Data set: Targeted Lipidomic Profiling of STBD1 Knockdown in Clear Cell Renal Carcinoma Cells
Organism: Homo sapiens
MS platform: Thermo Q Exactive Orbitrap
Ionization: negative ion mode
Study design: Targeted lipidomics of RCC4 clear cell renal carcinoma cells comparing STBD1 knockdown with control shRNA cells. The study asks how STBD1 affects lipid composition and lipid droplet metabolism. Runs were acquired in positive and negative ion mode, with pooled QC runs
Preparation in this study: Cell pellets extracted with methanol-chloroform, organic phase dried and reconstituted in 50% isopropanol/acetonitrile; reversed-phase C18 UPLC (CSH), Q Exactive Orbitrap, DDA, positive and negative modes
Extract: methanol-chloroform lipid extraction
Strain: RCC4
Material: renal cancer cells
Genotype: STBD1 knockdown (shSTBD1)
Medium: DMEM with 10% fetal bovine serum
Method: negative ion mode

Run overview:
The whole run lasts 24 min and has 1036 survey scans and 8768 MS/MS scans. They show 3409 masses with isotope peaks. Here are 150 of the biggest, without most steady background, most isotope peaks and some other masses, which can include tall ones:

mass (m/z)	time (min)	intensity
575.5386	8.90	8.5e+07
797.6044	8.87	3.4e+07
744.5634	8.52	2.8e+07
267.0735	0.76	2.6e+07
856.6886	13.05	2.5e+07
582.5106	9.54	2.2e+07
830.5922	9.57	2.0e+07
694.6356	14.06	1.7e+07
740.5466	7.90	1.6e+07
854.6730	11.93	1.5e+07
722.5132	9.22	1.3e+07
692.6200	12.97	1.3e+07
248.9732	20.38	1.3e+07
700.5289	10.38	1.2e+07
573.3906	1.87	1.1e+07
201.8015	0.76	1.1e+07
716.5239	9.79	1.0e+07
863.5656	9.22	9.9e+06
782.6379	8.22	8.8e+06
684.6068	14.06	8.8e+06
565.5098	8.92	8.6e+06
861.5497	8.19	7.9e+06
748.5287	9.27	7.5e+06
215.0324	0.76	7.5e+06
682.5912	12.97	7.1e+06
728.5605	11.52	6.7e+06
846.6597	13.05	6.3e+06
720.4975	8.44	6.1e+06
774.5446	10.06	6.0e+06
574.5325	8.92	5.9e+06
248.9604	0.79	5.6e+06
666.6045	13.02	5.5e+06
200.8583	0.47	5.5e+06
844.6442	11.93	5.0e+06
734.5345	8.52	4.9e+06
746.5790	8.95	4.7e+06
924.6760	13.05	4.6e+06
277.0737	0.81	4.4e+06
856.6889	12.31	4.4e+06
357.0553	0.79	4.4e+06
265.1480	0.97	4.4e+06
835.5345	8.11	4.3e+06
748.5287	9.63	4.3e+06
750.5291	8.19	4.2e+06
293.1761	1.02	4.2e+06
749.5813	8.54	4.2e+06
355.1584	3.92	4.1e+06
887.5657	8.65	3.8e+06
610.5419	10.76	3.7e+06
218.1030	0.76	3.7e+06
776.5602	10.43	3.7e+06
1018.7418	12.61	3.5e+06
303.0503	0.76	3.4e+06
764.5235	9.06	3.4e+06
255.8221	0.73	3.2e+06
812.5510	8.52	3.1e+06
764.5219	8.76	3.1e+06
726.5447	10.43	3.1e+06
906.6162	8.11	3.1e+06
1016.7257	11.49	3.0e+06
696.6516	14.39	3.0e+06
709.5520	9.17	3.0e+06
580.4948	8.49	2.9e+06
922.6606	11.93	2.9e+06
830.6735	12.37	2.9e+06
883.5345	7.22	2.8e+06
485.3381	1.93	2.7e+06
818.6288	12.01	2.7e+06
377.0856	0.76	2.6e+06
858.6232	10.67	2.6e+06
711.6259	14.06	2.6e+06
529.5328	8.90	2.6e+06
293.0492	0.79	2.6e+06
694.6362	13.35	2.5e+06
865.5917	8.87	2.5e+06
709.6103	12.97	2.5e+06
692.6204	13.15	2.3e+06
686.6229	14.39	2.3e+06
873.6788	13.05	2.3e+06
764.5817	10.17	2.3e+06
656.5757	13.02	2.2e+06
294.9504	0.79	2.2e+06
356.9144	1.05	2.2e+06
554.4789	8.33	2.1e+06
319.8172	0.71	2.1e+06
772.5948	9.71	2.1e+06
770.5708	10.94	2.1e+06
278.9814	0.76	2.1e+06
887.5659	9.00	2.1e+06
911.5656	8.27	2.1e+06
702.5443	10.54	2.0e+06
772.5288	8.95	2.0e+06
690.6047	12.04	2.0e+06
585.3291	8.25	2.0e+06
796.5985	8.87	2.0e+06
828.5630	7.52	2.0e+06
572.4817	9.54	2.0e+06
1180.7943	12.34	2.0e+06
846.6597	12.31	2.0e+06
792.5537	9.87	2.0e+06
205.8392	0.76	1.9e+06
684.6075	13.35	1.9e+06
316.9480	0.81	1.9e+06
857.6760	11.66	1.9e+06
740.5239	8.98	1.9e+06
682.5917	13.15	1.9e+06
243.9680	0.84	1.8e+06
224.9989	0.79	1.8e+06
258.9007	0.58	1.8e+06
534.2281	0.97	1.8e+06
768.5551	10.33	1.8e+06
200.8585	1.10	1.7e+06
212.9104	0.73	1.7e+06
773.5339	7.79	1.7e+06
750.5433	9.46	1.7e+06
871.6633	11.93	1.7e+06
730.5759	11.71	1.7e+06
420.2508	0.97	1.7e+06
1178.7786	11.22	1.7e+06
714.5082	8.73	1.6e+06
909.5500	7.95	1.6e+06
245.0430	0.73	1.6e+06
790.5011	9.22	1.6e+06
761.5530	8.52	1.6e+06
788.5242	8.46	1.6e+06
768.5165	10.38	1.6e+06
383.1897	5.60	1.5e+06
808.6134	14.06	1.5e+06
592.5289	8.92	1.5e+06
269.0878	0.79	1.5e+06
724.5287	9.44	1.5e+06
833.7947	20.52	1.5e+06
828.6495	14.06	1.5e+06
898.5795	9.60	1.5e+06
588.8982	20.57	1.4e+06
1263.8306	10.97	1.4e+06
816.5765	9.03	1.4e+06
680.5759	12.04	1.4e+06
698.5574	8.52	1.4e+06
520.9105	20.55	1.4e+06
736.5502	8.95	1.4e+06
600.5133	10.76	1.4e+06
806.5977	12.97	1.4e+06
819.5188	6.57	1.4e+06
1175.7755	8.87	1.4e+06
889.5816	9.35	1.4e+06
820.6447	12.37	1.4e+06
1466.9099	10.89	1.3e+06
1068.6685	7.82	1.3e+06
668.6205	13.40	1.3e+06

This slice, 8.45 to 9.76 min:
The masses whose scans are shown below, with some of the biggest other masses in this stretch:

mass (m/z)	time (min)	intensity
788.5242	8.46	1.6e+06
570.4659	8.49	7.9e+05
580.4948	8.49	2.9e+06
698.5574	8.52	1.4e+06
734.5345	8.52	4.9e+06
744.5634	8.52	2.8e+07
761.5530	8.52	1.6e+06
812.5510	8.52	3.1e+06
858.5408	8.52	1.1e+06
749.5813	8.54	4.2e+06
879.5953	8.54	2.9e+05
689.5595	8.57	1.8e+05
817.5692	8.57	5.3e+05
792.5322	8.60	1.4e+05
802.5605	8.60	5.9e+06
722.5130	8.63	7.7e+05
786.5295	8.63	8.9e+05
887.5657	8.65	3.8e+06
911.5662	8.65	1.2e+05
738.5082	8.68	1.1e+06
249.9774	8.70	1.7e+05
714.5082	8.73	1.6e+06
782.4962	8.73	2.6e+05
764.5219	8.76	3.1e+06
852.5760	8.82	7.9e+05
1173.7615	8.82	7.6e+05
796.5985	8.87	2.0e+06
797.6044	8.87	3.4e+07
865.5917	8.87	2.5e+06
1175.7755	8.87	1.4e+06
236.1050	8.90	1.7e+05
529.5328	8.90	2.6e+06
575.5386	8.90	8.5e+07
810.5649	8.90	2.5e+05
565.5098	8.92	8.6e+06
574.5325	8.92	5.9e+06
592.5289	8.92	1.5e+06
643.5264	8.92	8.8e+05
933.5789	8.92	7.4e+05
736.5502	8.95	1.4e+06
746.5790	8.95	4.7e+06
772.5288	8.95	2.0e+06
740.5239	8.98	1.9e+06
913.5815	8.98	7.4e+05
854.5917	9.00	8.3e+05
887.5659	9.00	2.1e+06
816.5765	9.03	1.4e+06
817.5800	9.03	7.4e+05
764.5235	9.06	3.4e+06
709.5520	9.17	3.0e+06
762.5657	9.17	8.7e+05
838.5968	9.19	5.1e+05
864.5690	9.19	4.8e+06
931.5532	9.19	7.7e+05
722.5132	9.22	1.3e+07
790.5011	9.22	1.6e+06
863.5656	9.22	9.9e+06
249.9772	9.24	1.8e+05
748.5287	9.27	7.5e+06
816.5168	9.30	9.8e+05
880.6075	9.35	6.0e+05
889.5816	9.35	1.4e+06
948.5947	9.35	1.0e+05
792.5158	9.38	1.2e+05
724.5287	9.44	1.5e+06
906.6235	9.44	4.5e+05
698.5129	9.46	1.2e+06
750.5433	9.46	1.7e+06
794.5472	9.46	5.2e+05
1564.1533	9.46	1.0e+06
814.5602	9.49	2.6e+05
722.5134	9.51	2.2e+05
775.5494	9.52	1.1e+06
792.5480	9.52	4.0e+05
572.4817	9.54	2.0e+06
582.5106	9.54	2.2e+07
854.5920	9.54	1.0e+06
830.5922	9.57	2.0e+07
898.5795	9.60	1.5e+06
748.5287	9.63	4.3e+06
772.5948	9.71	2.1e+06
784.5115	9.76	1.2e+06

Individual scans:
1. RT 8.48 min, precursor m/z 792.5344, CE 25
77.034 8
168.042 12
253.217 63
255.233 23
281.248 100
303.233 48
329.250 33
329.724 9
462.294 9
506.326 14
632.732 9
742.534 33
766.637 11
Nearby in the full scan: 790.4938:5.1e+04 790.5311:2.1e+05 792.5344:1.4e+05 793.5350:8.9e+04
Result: Tentatively the lipid PC 34:2 (C42H80NO8P, [M+Cl]-). This scan alone may not settle the call.

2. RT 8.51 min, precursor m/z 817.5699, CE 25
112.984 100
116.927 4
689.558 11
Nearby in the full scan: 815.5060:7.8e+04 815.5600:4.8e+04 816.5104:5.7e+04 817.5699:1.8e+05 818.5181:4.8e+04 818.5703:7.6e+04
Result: Composition C41H83N2NaO10P-; not identified further. This ion alone may not settle the call.

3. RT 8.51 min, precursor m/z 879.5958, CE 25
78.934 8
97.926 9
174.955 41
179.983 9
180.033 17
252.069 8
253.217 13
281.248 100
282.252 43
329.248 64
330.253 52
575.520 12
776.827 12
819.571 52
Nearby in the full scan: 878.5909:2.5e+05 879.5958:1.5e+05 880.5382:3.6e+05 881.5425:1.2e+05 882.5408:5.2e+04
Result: Composition C49H85NO10P-; not identified further. What was isolated is the M+1 isotope of that ion.

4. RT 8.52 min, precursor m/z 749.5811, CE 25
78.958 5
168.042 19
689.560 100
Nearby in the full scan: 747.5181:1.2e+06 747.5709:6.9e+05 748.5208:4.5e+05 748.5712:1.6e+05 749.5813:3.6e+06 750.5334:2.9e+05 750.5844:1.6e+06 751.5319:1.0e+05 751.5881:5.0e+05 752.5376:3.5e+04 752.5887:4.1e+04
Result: Assigned product ions: 689.560 C38H78N2O6P-, 168.042 C4H11NO4P-. Ion C40H82N2O8P-, likely [M+HCOO]- of C39H81N2O6P; structure open. Class: Sphingolipids.

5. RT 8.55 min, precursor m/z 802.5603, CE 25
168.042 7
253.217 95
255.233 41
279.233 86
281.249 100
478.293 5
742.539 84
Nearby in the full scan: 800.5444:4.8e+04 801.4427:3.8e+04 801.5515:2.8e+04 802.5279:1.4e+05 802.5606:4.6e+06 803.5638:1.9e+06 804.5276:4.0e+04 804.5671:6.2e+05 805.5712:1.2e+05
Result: Elutes with scan 1, and the two masses fit one molecule, C42H80NO8P, as [M+Cl]- there and [M+HCOO]- here. Peaks explained: 742.539 C41H77NO8P-, 281.249 C18H33O2-, 279.233 C18H31O2-, 253.217 C16H29O2-. Lipid: PC 34:2 (C42H80NO8P, [M+HCOO]-).

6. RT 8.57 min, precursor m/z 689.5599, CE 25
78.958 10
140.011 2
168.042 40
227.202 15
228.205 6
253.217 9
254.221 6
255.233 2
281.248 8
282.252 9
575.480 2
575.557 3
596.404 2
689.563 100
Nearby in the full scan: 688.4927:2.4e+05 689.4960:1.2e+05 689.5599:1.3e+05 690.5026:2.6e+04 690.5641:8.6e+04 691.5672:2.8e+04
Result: Appears at about the same time as scan 4, whose fragments include this mass, so it may be a piece formed before the scan. Without that clue: Fragments: 281.248 C18H33O2-, 255.233 C16H31O2-, 253.217 C16H29O2-, 227.202 C14H27O2-, 168.042 C4H11NO4P-, 140.011 C2H7NO4P-. Ion C38H78N2O6P-, likely [M-H]- of C38H79N2O6P; structure open.

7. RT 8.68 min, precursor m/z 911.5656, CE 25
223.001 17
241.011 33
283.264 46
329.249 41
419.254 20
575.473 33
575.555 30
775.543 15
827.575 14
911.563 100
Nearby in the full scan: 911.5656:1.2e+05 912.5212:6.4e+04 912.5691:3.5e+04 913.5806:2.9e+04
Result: Peaks explained: 329.249 C22H33O2-, 283.264 C18H35O2-, 241.011 C6H10O8P-. [M-H]- of PI 18:0_22:5, C49H85O13P (rule-based lipid annotation).

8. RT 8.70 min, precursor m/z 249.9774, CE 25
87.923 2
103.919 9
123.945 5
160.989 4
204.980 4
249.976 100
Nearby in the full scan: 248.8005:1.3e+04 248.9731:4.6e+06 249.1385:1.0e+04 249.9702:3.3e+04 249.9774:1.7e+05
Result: Reads as inorganic or metal-containing ion.

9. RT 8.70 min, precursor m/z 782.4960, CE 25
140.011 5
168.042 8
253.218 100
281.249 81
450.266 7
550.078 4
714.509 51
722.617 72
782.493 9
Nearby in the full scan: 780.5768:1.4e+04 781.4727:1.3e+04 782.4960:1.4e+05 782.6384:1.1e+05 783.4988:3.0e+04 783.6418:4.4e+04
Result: [M-H+HCOONa]- of PE 34:2, C39H74NO8P. This ion alone may not settle the call.

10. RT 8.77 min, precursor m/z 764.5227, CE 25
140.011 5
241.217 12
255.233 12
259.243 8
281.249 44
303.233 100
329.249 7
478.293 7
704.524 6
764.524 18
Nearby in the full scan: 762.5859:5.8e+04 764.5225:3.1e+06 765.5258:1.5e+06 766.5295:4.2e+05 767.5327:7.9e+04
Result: Fragment formulas: 303.233 C20H31O2-, 281.249 C18H33O2-, 241.217 C15H29O2-. Lipid: PE 18:1_20:4 (C43H76NO8P, [M-H]-).

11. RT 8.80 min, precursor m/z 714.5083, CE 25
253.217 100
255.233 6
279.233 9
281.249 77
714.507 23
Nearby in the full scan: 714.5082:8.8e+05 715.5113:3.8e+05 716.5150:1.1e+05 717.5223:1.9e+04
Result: Appears at about the same time as scan 9, and together they fit one molecule, C39H74NO8P, as [M-H+HCOONa]- there and [M-H]- here. Fragments: 281.249 C18H33O2-, 279.233 C18H31O2-, 253.217 C16H29O2-. Level 3: PE 16:1_18:1 | C39H74NO8P | [M-H]-. Chain lengths come from the fragments; sn-positions and double-bond positions are open.

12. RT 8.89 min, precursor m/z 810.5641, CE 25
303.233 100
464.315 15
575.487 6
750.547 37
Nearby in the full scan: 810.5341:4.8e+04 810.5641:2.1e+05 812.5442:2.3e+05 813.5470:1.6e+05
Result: Ion C45H81NO9P-, likely [M+HCOO]- of C44H80NO7P; structure open. Class: Glycerophospholipids. This scan alone may not settle the call.

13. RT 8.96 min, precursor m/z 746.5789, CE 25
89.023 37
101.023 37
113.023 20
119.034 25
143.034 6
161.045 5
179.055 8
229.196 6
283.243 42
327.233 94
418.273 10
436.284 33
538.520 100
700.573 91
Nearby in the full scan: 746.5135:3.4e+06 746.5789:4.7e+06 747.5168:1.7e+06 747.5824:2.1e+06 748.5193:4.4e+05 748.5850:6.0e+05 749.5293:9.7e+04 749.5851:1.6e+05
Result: Assigned product ions: 700.573 C40H78NO8-, 538.520 C34H68NO3-, 327.233 C22H31O2-, 283.243 C21H31-. Composition C41H80NO10-; not identified further.

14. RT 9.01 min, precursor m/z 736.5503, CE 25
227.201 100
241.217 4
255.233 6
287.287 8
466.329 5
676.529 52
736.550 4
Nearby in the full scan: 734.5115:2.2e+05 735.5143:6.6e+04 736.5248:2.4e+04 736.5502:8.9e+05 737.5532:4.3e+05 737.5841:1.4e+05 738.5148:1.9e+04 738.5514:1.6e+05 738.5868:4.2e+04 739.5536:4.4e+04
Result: Fragment formulas: 676.529 C37H75NO7P-, 466.329 C23H49NO6P-, 255.233 C16H31O2-, 227.201 C14H27O2-. Likely the lipid PC O-30:0 (C38H78NO7P, [M+HCOO]-).

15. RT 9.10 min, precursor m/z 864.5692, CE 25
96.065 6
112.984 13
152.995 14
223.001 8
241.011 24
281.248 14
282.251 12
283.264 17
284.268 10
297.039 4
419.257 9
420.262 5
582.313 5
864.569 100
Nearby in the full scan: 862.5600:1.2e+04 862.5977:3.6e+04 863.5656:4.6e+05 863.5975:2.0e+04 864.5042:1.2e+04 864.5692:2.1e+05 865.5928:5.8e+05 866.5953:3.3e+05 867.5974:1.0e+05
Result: Composition C45H84O13P-; not identified further. What was isolated is the M+1 isotope of that ion.

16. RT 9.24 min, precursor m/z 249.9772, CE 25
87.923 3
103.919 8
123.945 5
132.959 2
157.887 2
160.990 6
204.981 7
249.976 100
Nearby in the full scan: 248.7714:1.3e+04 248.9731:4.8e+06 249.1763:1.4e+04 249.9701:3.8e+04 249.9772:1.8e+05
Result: Reads as inorganic or metal-containing ion.

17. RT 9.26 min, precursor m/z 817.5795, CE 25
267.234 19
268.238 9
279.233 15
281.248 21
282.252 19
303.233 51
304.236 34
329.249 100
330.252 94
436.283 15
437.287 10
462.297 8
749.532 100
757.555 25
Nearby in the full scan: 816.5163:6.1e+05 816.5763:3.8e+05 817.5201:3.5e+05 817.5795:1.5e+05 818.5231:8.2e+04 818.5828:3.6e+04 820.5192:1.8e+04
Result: Ion formula probably C44H83NO10P-. The spectrum may be mixed.

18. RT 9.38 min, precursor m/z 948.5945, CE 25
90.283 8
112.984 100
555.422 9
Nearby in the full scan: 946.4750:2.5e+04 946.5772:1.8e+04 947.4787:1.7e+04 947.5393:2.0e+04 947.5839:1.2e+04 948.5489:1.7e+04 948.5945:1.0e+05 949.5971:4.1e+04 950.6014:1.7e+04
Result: Ion formula probably C50H88NNaO12P-. This ion alone may not settle the call.

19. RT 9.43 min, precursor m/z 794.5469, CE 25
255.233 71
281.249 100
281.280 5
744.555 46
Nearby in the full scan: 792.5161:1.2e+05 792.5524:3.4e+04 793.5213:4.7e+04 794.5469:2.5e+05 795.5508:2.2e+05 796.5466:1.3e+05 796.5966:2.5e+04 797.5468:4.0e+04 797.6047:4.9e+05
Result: Assigned ions: 281.249 C18H33O2-, 255.233 C16H31O2-. Ion formula probably C42H82ClNO8P-.

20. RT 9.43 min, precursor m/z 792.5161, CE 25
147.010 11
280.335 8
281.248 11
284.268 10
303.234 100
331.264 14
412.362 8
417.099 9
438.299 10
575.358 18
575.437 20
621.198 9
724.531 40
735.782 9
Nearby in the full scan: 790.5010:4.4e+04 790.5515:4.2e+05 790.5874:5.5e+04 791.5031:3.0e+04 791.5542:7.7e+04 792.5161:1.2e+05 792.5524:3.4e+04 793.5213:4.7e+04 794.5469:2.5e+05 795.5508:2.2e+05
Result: Ion formula probably C42H76NNaO9P-. This ion alone may not settle the call.

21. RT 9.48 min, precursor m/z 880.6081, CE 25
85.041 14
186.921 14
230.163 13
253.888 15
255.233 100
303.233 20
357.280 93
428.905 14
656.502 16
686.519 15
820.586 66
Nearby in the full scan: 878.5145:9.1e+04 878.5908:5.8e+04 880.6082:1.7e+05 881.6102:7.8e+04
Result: PC 16:0_24:5, C48H86NO8P, [M+HCOO]-; phosphatidylcholine by its class-specific fragments.

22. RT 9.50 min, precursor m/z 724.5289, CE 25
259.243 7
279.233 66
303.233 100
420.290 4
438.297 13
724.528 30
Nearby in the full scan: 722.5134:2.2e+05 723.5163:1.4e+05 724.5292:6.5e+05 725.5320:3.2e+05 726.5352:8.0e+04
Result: Peaks explained: 303.233 C20H31O2-, 279.233 C18H31O2-, 259.243 C19H31-. Ion C41H75NO7P-, likely [M-H]- of C41H76NO7P; structure open. Class: Glycerophospholipids.

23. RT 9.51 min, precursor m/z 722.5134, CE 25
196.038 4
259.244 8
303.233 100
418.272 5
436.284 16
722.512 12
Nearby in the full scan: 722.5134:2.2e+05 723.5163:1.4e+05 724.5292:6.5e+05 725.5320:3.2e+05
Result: Fragments: 436.284 C21H43NO6P-, 303.233 C20H31O2-, 259.244 C19H31-. Ion C41H73NO7P-, likely [M-H]- of C41H74NO7P; structure open. Class: Glycerophospholipids.

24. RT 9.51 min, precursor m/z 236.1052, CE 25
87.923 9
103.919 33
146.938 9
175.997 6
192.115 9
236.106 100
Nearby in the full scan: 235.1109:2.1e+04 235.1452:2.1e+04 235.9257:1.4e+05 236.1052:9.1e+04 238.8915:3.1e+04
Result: Reads as inorganic or metal-containing ion. The spectrum may be mixed.

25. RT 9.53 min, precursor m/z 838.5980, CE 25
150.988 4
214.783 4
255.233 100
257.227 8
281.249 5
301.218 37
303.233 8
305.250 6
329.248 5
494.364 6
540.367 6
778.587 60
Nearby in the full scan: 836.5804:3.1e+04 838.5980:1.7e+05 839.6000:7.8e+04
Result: Ion C47H85NO9P-, likely [M+HCOO]- of C46H84NO7P; structure open. Class: Glycerophospholipids. This scan alone may not settle the call.

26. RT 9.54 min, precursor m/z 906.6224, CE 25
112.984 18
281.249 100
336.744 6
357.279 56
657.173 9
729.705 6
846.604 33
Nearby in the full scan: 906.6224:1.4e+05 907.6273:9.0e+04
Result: Assigned ions: 846.604 C49H85NO8P-, 357.279 C24H37O2-, 281.249 C18H33O2-. phosphatidylcholine; PC 18:1_24:5; C50H88NO8P; [M+HCOO]-.

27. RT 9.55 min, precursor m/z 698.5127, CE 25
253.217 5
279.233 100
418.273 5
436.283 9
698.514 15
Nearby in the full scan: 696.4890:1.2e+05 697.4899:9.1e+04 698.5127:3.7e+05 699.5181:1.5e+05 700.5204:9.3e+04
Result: Fragments: 436.283 C21H43NO6P-, 279.233 C18H31O2-. Composition C39H73NO7P-; not identified further. Class: Glycerophospholipids.

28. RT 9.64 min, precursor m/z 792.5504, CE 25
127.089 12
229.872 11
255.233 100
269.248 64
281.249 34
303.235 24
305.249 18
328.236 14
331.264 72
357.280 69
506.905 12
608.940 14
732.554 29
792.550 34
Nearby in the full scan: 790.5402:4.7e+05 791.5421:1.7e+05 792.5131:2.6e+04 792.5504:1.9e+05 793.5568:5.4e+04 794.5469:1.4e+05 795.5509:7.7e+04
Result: Tentatively the lipid PE 38:2 (C43H82NO8P, [M+Na-2H]-). This ion alone may not settle the call.

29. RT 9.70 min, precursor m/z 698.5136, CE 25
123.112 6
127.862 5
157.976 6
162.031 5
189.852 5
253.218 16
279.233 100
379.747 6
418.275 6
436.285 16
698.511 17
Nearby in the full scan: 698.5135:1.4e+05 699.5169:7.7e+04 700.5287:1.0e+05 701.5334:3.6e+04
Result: Ion C39H73NO7P-, likely [M-H]- of C39H74NO7P; structure open. Class: Glycerophospholipids.

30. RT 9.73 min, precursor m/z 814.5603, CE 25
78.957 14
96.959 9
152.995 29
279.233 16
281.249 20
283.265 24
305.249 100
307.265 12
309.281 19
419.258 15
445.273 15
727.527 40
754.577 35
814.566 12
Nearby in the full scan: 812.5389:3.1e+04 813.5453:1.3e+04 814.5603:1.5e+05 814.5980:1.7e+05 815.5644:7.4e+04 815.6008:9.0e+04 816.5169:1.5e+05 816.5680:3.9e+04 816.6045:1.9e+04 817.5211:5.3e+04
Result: Composition C44H81NO10P-; not identified further. Class: Glycerophospholipids.

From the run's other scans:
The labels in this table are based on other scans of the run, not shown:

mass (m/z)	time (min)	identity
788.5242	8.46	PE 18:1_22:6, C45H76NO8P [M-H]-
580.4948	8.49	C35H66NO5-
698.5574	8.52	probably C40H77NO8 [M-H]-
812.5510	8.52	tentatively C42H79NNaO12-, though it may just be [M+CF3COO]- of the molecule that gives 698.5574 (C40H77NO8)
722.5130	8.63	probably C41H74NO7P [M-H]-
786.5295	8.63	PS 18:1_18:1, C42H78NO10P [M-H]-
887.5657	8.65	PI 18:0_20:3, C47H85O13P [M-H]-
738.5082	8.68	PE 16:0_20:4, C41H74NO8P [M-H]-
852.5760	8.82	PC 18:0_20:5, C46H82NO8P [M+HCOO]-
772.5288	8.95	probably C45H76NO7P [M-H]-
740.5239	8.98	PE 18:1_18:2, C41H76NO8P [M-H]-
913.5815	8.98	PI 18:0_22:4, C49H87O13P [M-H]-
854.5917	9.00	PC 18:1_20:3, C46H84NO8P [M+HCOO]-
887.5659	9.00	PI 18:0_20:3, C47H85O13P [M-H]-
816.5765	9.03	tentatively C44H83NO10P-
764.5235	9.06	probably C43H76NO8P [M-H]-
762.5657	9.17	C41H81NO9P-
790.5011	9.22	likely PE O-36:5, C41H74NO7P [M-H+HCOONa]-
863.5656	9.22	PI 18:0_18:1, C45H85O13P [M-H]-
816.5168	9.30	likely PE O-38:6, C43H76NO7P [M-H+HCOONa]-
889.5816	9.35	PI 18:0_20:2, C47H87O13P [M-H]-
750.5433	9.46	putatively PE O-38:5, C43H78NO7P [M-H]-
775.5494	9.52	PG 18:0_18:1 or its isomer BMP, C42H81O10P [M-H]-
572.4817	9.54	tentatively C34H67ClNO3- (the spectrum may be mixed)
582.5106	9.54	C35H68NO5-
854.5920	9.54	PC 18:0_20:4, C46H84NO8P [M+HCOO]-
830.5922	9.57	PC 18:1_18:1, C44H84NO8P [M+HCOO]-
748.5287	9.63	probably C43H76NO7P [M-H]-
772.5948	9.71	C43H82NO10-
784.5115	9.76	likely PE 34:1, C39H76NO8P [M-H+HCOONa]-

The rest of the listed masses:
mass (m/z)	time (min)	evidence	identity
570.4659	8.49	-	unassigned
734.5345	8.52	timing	probably [M+Cl]- of the molecule that gives 698.5574 (C40H77NO8)
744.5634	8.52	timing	probably [M+HCOO]- of the molecule that gives 698.5574 (C40H77NO8)
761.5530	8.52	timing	probably [M+NO3]- of the molecule that gives 698.5574 (C40H77NO8)
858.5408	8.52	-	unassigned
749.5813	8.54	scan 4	probably C39H81N2O6P [M+HCOO]-
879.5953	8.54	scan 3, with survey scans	probably an isotope peak of 878.5916
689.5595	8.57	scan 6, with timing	C38H78N2O6P-, probably an in-source fragment of the molecule that gives 749.5813 (C39H81N2O6P)
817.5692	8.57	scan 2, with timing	probably [M+HCOO+HCOONa]- of the molecule that gives 749.5813 (C39H81N2O6P)
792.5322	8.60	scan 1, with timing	probably [M+Cl]- of the molecule that gives 802.5605 (PC 34:2)
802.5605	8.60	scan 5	PC 34:2, C42H80NO8P [M+HCOO]-
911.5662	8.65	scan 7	PI 18:0_22:5, C49H85O13P [M-H]-
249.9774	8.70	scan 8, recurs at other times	probably an inorganic or metal-containing ion (perhaps background, or a peak's tail)
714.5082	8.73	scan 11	PE 16:1_18:1, C39H74NO8P [M-H]-
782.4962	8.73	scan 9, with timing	probably [M-H+HCOONa]- of the molecule that gives 714.5082 (PE 16:1_18:1)
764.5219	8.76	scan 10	PE 18:1_20:4, C43H76NO8P [M-H]-
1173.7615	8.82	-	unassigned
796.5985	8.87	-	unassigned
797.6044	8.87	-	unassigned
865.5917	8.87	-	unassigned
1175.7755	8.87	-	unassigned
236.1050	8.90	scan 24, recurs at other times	probably an inorganic or metal-containing ion (perhaps background, or a peak's tail)
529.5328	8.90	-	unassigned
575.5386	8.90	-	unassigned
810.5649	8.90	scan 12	probably C44H80NO7P [M+HCOO]-
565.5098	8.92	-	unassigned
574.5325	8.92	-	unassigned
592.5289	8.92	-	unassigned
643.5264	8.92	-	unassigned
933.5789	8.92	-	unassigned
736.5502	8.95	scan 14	likely PC O-30:0, C38H78NO7P [M+HCOO]-
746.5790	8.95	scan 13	C41H80NO10-
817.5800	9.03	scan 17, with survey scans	probably an isotope peak of 816.5765
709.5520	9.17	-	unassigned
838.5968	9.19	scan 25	probably C46H84NO7P [M+HCOO]-
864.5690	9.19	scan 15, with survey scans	probably an isotope peak of 863.5656
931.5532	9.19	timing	probably [M-H+HCOONa]- of the molecule that gives 863.5656 (PI 18:0_18:1)
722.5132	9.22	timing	probably [M-H]- of the molecule that gives 790.5011 (likely PE O-36:5)
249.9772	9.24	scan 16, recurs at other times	probably an inorganic or metal-containing ion (perhaps background, or a peak's tail)
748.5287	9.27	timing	probably [M-H]- of the molecule that gives 816.5168 (likely PE O-38:6)
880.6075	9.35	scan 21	PC 16:0_24:5, C48H86NO8P [M+HCOO]-
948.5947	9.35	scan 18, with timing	probably [M+HCOO+HCOONa]- of the molecule that gives 880.6075 (PC 16:0_24:5)
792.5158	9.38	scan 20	tentatively C42H76NNaO9P-
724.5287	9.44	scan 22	probably C41H76NO7P [M-H]-
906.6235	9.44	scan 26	PC 18:1_24:5, C50H88NO8P [M+HCOO]-
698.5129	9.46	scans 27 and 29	probably C39H74NO7P [M-H]-
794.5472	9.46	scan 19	tentatively C42H82ClNO8P-
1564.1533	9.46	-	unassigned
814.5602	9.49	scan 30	C44H81NO10P-
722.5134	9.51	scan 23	probably C41H74NO7P [M-H]-
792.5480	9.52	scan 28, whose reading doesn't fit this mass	unassigned
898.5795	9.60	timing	probably [M+HCOO+HCOONa]- of the molecule that gives 830.5922 (PC 18:1_18:1)

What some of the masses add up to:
- At 8.52 min, 4 masses probably come from one molecule, C40H77NO8: 698.5574 [M-H]-, 744.5634 [M+HCOO]-, 734.5345 [M+Cl]- and 761.5530 [M+NO3]-.
- At 8.54 min, 3 masses probably come from one molecule, C39H81N2O6P: 749.5813 [M+HCOO]-, 817.5692 [M+HCOO+HCOONa]- and 689.5595 fragment.
- At 8.60 min, 2 masses probably come from one molecule, PC 34:2 (C42H80NO8P): 802.5605 [M+HCOO]- and 792.5322 [M+Cl]-.
- At 8.73 min, 2 masses probably come from one molecule, PE 16:1_18:1 (C39H74NO8P): 714.5082 [M-H]- and 782.4962 [M-H+HCOONa]-.
- At 9.22 min, 2 masses probably come from one molecule, PI 18:0_18:1 (C45H85O13P): 863.5656 [M-H]- and 931.5532 [M-H+HCOONa]-.
- At 9.22 min, 2 masses probably come from one molecule, likely PE O-36:5 (C41H74NO7P): 790.5011 [M-H+HCOONa]- and 722.5132 [M-H]-.
- At 9.30 min, 2 masses probably come from one molecule, likely PE O-38:6 (C43H76NO7P): 816.5168 [M-H+HCOONa]- and 748.5287 [M-H]-.
- At 9.35 min, 2 masses probably come from one molecule, PC 16:0_24:5 (C48H86NO8P): 880.6075 [M+HCOO]- and 948.5947 [M+HCOO+HCOONa]-.
- At 9.57 min, 2 masses probably come from one molecule, PC 18:1_18:1 (C44H84NO8P): 830.5922 [M+HCOO]- and 898.5795 [M+HCOO+HCOONa]-.